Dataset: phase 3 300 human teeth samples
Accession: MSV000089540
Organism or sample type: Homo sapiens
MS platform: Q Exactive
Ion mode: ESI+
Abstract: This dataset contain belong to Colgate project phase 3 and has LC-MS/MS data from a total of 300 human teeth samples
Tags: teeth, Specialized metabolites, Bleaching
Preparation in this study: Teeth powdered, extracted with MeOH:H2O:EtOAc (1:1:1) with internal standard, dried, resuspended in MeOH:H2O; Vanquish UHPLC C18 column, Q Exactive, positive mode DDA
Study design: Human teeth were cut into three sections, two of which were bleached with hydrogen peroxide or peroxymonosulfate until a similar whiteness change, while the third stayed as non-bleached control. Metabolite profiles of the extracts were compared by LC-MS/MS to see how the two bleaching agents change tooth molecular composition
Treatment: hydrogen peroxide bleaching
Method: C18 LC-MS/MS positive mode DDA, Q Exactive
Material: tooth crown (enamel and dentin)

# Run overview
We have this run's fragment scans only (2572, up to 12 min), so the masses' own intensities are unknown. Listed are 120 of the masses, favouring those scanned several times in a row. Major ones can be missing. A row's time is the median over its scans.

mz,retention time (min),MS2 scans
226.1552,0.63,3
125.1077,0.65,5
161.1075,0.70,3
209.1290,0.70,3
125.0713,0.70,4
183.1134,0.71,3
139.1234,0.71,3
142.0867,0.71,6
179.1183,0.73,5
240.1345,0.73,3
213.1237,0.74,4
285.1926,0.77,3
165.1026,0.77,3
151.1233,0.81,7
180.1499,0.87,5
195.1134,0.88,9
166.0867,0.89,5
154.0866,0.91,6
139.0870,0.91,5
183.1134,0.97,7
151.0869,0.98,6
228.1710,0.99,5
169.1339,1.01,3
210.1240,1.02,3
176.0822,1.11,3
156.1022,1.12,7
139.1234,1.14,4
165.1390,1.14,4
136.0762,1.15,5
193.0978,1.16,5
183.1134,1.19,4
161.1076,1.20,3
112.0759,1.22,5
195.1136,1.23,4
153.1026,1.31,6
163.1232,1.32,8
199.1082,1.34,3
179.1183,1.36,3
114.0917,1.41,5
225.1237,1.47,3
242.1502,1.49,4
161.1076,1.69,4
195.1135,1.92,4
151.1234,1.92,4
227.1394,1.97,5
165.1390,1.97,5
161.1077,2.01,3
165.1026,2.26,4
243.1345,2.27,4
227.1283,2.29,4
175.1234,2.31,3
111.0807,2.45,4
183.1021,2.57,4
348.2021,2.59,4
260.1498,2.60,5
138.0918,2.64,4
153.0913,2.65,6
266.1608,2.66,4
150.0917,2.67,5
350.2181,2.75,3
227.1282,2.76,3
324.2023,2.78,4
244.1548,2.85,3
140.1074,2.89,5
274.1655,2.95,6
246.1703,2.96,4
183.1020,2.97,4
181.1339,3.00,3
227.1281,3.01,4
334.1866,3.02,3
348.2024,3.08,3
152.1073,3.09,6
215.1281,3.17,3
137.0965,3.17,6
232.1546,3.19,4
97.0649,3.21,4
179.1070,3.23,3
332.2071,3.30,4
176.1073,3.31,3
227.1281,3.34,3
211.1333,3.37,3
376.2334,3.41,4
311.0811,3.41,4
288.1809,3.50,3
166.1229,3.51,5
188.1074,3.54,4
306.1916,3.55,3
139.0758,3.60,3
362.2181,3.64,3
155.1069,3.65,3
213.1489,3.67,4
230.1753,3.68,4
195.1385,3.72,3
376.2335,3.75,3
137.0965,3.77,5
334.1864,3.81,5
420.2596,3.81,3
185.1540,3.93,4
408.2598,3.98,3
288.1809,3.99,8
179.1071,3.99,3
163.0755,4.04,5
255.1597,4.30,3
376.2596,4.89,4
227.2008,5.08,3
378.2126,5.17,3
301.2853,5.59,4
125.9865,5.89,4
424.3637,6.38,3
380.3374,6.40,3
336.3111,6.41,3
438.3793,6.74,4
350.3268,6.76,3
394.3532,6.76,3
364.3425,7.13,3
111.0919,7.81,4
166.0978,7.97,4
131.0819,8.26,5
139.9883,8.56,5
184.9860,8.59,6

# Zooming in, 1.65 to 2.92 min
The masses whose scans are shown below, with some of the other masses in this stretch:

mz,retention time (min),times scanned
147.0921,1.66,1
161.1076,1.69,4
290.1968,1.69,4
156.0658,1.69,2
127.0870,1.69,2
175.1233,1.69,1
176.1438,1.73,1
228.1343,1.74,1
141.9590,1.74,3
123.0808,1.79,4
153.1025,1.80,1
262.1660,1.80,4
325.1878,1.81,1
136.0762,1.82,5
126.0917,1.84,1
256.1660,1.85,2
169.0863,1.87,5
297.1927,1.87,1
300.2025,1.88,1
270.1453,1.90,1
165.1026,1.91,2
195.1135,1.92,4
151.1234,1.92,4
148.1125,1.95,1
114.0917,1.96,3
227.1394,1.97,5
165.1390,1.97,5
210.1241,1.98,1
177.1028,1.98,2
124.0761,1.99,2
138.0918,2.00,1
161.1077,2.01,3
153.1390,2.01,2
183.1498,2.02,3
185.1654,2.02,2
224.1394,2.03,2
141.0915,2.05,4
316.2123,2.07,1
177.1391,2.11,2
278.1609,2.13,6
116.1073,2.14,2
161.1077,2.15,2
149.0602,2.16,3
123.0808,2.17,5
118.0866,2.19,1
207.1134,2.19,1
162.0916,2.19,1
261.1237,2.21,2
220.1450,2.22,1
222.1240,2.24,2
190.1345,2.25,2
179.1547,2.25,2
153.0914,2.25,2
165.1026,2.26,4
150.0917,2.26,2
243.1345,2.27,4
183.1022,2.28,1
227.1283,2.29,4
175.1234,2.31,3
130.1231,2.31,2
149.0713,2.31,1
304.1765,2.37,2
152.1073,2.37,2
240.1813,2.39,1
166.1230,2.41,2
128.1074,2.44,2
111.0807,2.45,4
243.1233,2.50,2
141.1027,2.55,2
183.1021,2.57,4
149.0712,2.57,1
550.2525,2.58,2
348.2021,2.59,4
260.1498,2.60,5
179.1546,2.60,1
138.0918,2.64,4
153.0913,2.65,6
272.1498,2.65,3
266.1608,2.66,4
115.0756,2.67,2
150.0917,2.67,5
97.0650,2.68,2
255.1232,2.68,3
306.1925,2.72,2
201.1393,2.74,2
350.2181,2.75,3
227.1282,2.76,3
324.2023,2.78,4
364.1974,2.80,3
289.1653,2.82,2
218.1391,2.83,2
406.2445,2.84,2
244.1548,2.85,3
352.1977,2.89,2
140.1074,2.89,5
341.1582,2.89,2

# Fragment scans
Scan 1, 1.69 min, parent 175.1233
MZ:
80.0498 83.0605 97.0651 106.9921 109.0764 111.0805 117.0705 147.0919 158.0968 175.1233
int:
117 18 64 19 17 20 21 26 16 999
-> Ion formula C11H15N2+; adduct and structure open.
Fragment ions: 80.0498 C5H6N+ loss of C6H9N | 83.0605 C4H7N2+ loss of C7H8 | 109.0764 C6H9N2+ loss of C5H6 | 117.0705 C9H9+ loss of C2H6N2 | 147.0919 C9H11N2+ loss of C2H4 | 158.0968 C11H12N+ loss of NH3 | 175.1233 C11H15N2+ (precursor)

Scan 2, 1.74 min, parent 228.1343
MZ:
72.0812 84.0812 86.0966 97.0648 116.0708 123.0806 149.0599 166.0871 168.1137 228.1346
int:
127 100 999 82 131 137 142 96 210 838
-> Ion formula probably C10H18N3O3+. Another ion of the same compound would help confirm this.
Fragment ions: 72.0812 C4H10N+ | 84.0812 C5H10N+ | 86.0966 C5H12N+ | 97.0648 C6H9O+ | 116.0708 C5H10NO2+ | 149.0599 C9H9O2+ | 166.0871 C9H12NO2+ loss of CH6N2O | 168.1137 C8H14N3O+ loss of C2H4O2 | 228.1346 C10H18N3O3+ (precursor)

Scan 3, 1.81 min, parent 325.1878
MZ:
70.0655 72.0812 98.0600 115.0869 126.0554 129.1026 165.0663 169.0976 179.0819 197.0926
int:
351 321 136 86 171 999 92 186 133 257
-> Likely formula C15H24N4O4 ([M+H]+, ion C15H25N4O4+). Likely class: Carboxylic acids and derivatives.
Fragment ions: 70.0655 C4H8N+ | 72.0812 C4H10N+ | 98.0600 C5H8NO+ | 115.0869 C5H11N2O+ | 126.0554 C6H8NO2+ | 129.1026 C6H13N2O+ | 165.0663 C8H9N2O2+ | 169.0976 C8H13N2O2+ | 179.0819 C9H11N2O2+ | 197.0926 C9H13N2O3+
Chance of each structure for C15H24N4O4 [M+H]+: 0.16 CC(NC(=O)C1CCCN1C=O)C(=O)NCC(=O)N1CCCC1 (in silico) | 0.84 other

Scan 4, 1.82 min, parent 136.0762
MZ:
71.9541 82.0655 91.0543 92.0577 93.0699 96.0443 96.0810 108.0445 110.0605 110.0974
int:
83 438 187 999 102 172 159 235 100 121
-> Ion formula probably C8H10NO+.
Fragment ions: 82.0655 C5H8N+ loss of C3H2O | 91.0543 C7H7+ loss of CH3NO | 93.0699 C7H9+ loss of HNCO | 96.0443 C5H6NO+ loss of C3H4 | 108.0445 C6H6NO+ loss of C2H4 | 110.0605 C6H8NO+ loss of C2H2

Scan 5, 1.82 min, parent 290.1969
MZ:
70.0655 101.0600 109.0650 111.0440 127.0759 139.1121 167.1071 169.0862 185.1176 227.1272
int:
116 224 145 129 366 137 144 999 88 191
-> Ion formula probably C14H28NO5+.

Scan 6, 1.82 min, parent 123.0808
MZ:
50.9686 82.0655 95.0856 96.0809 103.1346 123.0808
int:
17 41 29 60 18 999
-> Ion formula probably C8H11O+. This scan alone may not settle the call.

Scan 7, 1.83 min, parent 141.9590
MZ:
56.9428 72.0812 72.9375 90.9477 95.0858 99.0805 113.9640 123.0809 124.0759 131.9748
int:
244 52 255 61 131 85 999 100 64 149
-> Likely iron adduct ion: FeC3H4NO2+.

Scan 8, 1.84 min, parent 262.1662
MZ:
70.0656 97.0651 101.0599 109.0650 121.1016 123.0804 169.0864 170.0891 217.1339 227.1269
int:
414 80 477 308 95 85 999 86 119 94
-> Ion formula probably C12H24NO5+.
Fragment ions: 97.0651 C6H9O+ | 101.0599 C5H9O2+ | 109.0650 C7H9O+ | 121.1016 C9H13+ | 169.0864 C9H13O3+

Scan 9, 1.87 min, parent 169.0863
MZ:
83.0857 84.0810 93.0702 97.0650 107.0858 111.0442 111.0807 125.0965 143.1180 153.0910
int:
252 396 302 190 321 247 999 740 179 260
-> Mass differences fit CO2 to 125.0965, C3H2O3 to 83.0857. Low-mass fragments fit 125.0965 C8H13O+, 111.0807 C7H11O+, 111.0442 C6H7O2+, 107.0858 C8H11+, 97.0650 C6H9O+, 93.0702 C7H9+, 83.0857 C6H11+. No confident formula. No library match.

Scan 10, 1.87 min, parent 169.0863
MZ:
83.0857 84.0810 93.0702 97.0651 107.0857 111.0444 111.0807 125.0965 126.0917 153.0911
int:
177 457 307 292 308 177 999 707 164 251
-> Mass differences fit CO2 to 125.0965, C3H2O3 to 83.0857. Low-mass fragments fit 125.0965 C8H13O+, 111.0807 C7H11O+, 111.0444 C6H7O2+, 107.0857 C8H11+, 97.0651 C6H9O+, 93.0702 C7H9+, 83.0857 C6H11+. No confident formula. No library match.

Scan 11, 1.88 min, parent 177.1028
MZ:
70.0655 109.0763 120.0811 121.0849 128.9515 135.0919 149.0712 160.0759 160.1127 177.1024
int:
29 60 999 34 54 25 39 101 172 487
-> Likely formula C10H12N2O ([M+H]+, ion C10H13N2O+).
Fragment ions: 109.0763 C6H9N2+ loss of C4H4O | 120.0811 C8H10N+ loss of C2H3NO | 160.0759 C10H10NO+ loss of NH3 | 177.1024 C10H13N2O+ (precursor)

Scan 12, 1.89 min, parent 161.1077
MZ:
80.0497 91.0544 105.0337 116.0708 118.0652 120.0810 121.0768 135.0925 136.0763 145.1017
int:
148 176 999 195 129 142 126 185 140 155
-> Ion formula probably C10H13N2+. This scan alone may not settle the call. Much of the strong signal is not assigned to this ion.

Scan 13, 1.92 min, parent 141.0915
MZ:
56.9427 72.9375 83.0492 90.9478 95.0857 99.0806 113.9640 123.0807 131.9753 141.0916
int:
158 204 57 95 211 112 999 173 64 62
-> Likely formula C8H12O2 ([M+H]+, ion C8H13O2+). Much of the strong signal is not assigned to this ion.

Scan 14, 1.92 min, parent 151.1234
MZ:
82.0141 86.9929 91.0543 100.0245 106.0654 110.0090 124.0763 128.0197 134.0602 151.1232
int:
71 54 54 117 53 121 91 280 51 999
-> Ion formula probably C9H15N2+. This scan alone may not settle the call.

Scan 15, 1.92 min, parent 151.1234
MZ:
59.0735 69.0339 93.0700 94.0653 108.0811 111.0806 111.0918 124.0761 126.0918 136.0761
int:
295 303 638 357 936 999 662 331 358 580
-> Ion formula probably C9H15N2+. This scan alone may not settle the call.
Fragment ions: 93.0700 C7H9+ loss of C2H6N2 | 94.0653 C6H8N+ loss of C3H7N | 108.0811 C7H10N+ loss of C2H5N | 111.0918 C6H11N2+ loss of C3H4

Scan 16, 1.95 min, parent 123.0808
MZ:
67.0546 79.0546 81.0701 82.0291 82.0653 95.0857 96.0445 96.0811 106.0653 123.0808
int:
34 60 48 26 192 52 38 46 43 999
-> Likely formula C8H10O ([M+H]+, ion C8H11O+).

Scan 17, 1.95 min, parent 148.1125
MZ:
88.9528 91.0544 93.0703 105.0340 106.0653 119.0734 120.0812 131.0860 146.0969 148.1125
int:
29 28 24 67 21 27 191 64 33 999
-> Ion formula C10H14N+; adduct and structure open.
Fragment ions: 91.0544 C7H7+ loss of C3H7N | 93.0703 C7H9+ loss of C3H5N | 106.0653 C7H8N+ loss of C3H6 | 119.0734 C8H9N+• | 120.0812 C8H10N+ loss of C2H4 | 131.0860 C10H11+ loss of NH3 | 148.1125 C10H14N+ (precursor)

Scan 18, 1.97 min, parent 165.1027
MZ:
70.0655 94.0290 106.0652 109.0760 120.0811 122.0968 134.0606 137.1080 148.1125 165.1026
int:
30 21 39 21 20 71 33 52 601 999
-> Ion formula probably C9H13N2O+.

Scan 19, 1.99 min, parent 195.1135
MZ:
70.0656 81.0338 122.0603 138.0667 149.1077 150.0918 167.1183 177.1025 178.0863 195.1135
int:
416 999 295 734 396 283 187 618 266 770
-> Likely formula C10H14N2O2 ([M+H]+, ion C10H15N2O2+).
Fragment ions: 70.0656 C4H8N+ | 81.0338 C5H5O+ | 122.0603 C7H8NO+ loss of C3H7NO | 149.1077 C9H13N2+ loss of CH2O2 | 150.0918 C9H12NO+ loss of CH3NO | 167.1183 C9H15N2O+ loss of CO | 177.1025 C10H13N2O+ loss of H2O | 178.0863 C10H12NO2+ loss of NH3 | 195.1135 C10H15N2O2+ (precursor)

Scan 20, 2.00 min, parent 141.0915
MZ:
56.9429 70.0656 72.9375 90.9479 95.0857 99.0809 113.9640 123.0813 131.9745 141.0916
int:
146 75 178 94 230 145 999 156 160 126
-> Likely formula C8H12O2 ([M+H]+, ion C8H13O2+). Much of the strong signal is not assigned to this ion.

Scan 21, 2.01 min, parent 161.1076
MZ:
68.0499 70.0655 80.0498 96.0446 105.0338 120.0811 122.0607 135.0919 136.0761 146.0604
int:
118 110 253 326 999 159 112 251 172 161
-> Ion formula probably C10H13N2+. Much of the strong signal is not assigned to this ion.

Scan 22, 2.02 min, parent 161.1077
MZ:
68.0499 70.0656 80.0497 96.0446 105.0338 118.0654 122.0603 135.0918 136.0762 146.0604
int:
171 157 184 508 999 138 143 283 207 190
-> Ion formula probably C10H13N2+. Much of the strong signal is not assigned to this ion.

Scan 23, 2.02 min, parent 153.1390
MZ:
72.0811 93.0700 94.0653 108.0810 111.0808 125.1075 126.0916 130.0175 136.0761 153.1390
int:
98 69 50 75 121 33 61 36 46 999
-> Ion formula C9H17N2+; adduct and structure open.
Fragment ions: 72.0811 C4H10N+ loss of C5H7N | 93.0700 C7H9+ loss of C2H8N2 | 94.0653 C6H8N+ loss of C3H9N | 108.0810 C7H10N+ loss of C2H7N | 125.1075 C7H13N2+ loss of C2H4 | 153.1390 C9H17N2+ (precursor)

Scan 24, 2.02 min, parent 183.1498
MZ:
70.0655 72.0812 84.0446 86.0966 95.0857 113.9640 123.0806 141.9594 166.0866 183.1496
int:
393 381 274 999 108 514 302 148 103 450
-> Ion formula probably C10H19N2O+.
Fragment ions: 70.0655 C4H8N+ | 72.0812 C4H10N+ | 84.0446 C4H6NO+ loss of C6H13N | 86.0966 C5H12N+ loss of C5H7NO | 95.0857 C7H11+ loss of C3H8N2O | 183.1496 C10H19N2O+ (precursor)

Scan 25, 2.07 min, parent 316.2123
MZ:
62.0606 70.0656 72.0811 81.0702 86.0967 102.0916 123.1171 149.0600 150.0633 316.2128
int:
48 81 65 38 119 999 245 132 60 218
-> Likely formula C16H29NO5 ([M+H]+, ion C16H30NO5+). Likely class: Fatty Acyls.
Fragment ions: 62.0606 C2H8NO+ | 70.0656 C4H8N+ | 72.0811 C4H10N+ | 86.0967 C5H12N+ | 102.0916 C5H12NO+ | 123.1171 C9H15+ | 149.0600 C9H9O2+ | 316.2128 C16H30NO5+ (precursor)
Chance of each structure for C16H29NO5 [M+H]+: 0.10 COC(=O)CCC(=O)OCCN1C(C)(C)CC(O)CC1(C)C | 0.04 CC1(C)CC(OC(=O)CCCC(=O)O)CC(C)(C)N1CCO (in silico) | 0.04 COC(=O)CCC(=O)OC1CC(C)(C)N(CCO)C(C)(C)C1 (in silico) | 0.82 other

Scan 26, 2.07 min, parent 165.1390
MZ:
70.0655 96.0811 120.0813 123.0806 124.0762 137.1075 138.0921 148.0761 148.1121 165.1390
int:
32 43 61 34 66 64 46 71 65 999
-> Ion formula probably C10H17N2+. This scan alone may not settle the call.
Fragment ions: 70.0655 C4H8N+ loss of C6H9N | 96.0811 C6H10N+ loss of C4H7N | 120.0813 C8H10N+ loss of C2H7N | 137.1075 C8H13N2+ loss of C2H4 | 148.1121 C10H14N+ loss of NH3 | 165.1390 C10H17N2+ (precursor)

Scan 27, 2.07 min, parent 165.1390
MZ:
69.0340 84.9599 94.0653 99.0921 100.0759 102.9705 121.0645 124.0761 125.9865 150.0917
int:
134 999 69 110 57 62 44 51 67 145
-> Ion formula probably C10H17N2+. This scan alone may not settle the call. Much of the strong signal is not assigned to this ion.

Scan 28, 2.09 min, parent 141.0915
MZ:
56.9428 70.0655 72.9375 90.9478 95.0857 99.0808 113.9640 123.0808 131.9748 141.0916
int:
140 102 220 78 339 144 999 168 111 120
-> Mass differences fit C2H2O to 99.0808, CH2O2 to 95.0857. Low-mass fragments fit 99.0808 C6H11O+, 95.0857 C7H11+, 70.0655 C4H8N+. No confident formula. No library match.

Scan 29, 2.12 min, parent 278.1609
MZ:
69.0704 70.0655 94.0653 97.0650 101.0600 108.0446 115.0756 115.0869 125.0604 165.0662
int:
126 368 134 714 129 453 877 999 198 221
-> Ion formula probably C12H24NO6+. This scan alone may not settle the call.
Fragment ions: 69.0704 C5H9+ | 97.0650 C6H9O+ | 101.0600 C5H9O2+ | 115.0756 C6H11O2+ | 125.0604 C7H9O2+

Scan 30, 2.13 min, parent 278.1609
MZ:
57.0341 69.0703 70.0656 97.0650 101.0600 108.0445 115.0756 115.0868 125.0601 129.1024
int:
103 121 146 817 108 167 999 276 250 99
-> Likely formula C12H20O6 ([M+NH4]+, ion C12H24NO6+). This scan alone may not settle the call.
Fragment ions: 57.0341 C3H5O+ | 69.0703 C5H9+ | 97.0650 C6H9O+ | 101.0600 C5H9O2+ | 115.0756 C6H11O2+ | 125.0601 C7H9O2+

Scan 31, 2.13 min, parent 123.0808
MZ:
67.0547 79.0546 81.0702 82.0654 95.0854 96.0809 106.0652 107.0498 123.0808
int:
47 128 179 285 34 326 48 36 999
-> Likely formula C8H10O ([M+H]+, ion C8H11O+).

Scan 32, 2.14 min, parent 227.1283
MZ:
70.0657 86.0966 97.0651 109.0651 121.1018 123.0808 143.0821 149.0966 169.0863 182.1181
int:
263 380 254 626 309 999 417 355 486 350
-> Low-mass fragments fit 169.0863 C9H13O3+, 149.0966 C10H13O+, 121.1018 C9H13+, 109.0651 C7H9O+, 97.0651 C6H9O+, 86.0966 C5H12N+, 70.0657 C4H8N+. Possible markers: 86.0966 (leucine or isoleucine immonium), 70.0657 (proline immonium). No confident formula. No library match.

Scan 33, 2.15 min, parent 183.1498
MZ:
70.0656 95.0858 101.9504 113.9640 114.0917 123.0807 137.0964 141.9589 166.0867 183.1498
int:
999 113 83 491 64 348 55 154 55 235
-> Ion formula probably C10H19N2O+.
Fragment ions: 70.0656 C4H8N+ | 95.0858 C7H11+ loss of C3H8N2O | 114.0917 C6H12NO+ loss of C4H7N | 137.0964 C9H13O+ loss of CH6N2 | 183.1498 C10H19N2O+ (precursor)
Chance of each structure for C10H18N2O [M+H]+: 0.06 piperidin-1-yl(pyrrolidin-2-yl)methanone, O=C(C1CCCN1)N1CCCCC1 | 0.05 N-cyclopentylpyrrolidine-2-carboxamide, O=C(NC1CCCC1)C1CCCN1 | 0.89 other

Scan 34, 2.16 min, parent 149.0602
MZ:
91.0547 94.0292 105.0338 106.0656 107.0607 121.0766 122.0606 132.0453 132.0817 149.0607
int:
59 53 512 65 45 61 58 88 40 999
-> Likely formula C9H8O2 ([M+H]+, ion C9H9O2+).
Fragment ions: 91.0547 C7H7+ loss of C2H2O2 | 105.0338 C7H5O+ loss of C2H4O | 149.0607 C9H9O2+ (precursor)
Chance of each structure for C9H8O2 [M+H]+: 0.08 Cinnamic acid, O=C(O)C=Cc1ccccc1 | 0.04 Vinyl benzoate, C=COC(=O)c1ccccc1 | 0.88 other

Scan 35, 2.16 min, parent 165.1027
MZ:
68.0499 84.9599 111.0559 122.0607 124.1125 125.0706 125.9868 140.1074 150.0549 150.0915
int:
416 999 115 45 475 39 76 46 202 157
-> Ion formula probably C9H13N2O+. This scan alone may not settle the call. Much of the strong signal is not assigned to this ion.

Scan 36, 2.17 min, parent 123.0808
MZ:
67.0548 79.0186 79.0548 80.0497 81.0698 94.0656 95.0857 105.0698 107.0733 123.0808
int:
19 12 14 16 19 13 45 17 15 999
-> Likely formula C8H10O ([M+H]+, ion C8H11O+).
Fragment ions: 67.0548 C5H7+ loss of C3H4O | 79.0186 C5H3O+ loss of C3H8 | 79.0548 C6H7+ loss of C2H4O | 81.0698 C6H9+ loss of C2H2O | 95.0857 C7H11+ loss of CO | 105.0698 C8H9+ loss of H2O
Chance of each structure for C8H10O [M+H]+: 0.08 2-methylcyclohexa-1,5-diene-1-carbaldehyde, CC1=C(C=O)C=CCC1 | 0.04 2-cyclohex-3-en-1-ylideneacetaldehyde, O=CC=C1CC=CCC1 | 0.88 other

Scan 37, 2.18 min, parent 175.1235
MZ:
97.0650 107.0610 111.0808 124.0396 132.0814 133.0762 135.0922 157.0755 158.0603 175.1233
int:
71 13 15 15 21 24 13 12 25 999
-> Ion formula C11H15N2+; adduct and structure open. This scan alone may not settle the call.

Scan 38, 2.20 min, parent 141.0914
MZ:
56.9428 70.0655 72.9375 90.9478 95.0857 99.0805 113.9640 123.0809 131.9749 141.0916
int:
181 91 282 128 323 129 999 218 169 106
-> Likely formula C8H12O2 ([M+H]+, ion C8H13O2+). Much of the strong signal is not assigned to this ion.

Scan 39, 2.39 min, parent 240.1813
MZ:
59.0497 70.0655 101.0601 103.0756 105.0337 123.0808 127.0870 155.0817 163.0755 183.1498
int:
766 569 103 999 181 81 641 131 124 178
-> Ion formula C10H26NO5+; adduct and structure open. Likely class: Organooxygen compounds.
Fragment ions: 59.0497 C3H7O+ | 101.0601 C5H9O2+ | 103.0756 C5H11O2+

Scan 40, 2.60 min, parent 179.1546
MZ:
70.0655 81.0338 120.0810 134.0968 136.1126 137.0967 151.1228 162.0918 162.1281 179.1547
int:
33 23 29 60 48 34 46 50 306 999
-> Likely formula C11H18N2 ([M+H]+, ion C11H19N2+).
Fragment ions: 70.0655 C4H8N+ | 120.0810 C8H10N+ loss of C3H9N | 134.0968 C9H12N+ loss of C2H7N | 136.1126 C9H14N+ loss of C2H5N | 151.1228 C9H15N2+ loss of C2H4 | 162.1281 C11H16N+ loss of NH3 | 179.1547 C11H19N2+ (precursor)

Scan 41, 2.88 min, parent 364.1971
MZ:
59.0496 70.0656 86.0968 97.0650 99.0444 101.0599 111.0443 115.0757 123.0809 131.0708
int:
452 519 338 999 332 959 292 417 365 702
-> Ion formula C16H30NO8+; adduct and structure open. Another ion of the same compound would help confirm this.
Fragment ions: 59.0496 C3H7O+ | 70.0656 C4H8N+ | 86.0968 C5H12N+ | 97.0650 C6H9O+ | 99.0444 C5H7O2+ | 101.0599 C5H9O2+ | 111.0443 C6H7O2+ | 115.0757 C6H11O2+ | 131.0708 C6H11O3+

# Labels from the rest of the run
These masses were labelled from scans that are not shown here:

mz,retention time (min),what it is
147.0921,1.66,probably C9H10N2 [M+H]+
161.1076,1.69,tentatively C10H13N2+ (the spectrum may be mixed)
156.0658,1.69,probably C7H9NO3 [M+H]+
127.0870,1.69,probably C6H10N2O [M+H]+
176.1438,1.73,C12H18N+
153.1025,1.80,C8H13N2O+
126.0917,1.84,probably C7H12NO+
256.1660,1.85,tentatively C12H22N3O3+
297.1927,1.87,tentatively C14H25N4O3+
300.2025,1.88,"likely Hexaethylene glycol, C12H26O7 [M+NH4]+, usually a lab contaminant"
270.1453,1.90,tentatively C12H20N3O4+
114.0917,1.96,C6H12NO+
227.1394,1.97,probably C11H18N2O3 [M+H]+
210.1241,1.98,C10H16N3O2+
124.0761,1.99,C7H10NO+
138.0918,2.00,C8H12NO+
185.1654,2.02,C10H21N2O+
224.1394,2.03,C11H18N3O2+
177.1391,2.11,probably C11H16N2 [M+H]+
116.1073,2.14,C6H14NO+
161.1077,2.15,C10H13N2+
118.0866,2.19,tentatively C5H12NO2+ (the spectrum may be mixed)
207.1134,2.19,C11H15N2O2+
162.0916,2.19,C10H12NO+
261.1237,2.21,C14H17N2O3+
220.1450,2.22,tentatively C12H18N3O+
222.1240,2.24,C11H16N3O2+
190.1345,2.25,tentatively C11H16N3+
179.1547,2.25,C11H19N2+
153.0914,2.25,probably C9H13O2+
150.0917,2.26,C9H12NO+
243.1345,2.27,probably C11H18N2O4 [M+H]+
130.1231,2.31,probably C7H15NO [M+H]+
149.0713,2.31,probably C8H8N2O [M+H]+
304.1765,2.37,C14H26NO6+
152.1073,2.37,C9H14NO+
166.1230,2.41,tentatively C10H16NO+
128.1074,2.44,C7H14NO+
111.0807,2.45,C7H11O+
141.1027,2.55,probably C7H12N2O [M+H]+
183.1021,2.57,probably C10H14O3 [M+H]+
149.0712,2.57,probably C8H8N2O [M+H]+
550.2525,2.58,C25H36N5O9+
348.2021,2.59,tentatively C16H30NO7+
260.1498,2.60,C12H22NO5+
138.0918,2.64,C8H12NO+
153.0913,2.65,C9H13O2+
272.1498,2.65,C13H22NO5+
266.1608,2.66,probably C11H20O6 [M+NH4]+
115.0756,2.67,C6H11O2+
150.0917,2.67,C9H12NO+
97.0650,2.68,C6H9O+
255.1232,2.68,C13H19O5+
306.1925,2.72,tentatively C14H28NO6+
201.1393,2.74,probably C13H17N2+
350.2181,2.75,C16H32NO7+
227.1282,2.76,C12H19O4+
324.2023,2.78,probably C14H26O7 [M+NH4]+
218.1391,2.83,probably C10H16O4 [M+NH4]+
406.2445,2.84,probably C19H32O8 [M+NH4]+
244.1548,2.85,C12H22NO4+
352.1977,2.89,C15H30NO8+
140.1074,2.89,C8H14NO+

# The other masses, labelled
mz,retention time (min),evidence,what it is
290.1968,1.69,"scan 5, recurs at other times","tentatively C14H28NO5+ (perhaps background, or a peak's tail)"
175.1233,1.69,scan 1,C11H15N2+
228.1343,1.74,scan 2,tentatively C10H18N3O3+
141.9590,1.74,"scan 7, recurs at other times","probably an iron adduct ion (perhaps background, or a peak's tail)"
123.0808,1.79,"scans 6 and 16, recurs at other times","probably C8H10O [M+H]+ (perhaps background, or a peak's tail)"
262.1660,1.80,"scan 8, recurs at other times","tentatively C12H24NO5+ (perhaps background, or a peak's tail)"
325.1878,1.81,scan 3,probably C15H24N4O4 [M+H]+
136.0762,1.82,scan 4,tentatively C8H10NO+
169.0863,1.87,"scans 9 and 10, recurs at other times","unknown (perhaps background, or a peak's tail)"
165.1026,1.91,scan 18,tentatively C9H13N2O+
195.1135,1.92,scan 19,probably C10H14N2O2 [M+H]+
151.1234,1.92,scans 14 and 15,tentatively C9H15N2+
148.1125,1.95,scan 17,C10H14N+
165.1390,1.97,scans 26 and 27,tentatively C10H17N2+
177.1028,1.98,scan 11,probably C10H12N2O [M+H]+
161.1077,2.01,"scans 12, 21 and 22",tentatively C10H13N2+ (the spectrum may be mixed)
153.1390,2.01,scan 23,C9H17N2+
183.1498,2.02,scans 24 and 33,tentatively C10H19N2O+
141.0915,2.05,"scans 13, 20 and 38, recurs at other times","probably C8H12O2 [M+H]+ (the spectrum may be mixed) (perhaps background, or a peak's tail)"
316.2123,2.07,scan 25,probably C16H29NO5 [M+H]+
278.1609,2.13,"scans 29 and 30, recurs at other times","probably C12H20O6 [M+NH4]+ (perhaps background, or a peak's tail)"
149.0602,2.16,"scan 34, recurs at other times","probably C9H8O2 [M+H]+ (perhaps background, or a peak's tail)"
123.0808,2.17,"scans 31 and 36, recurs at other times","probably C8H10O [M+H]+ (perhaps background, or a peak's tail)"
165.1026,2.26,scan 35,tentatively C9H13N2O+ (the spectrum may be mixed)
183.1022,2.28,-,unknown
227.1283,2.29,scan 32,unknown
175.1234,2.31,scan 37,probably C11H15N2+
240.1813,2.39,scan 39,C10H26NO5+
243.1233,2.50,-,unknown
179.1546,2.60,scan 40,probably C11H18N2 [M+H]+
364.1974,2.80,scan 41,probably C16H30NO8+
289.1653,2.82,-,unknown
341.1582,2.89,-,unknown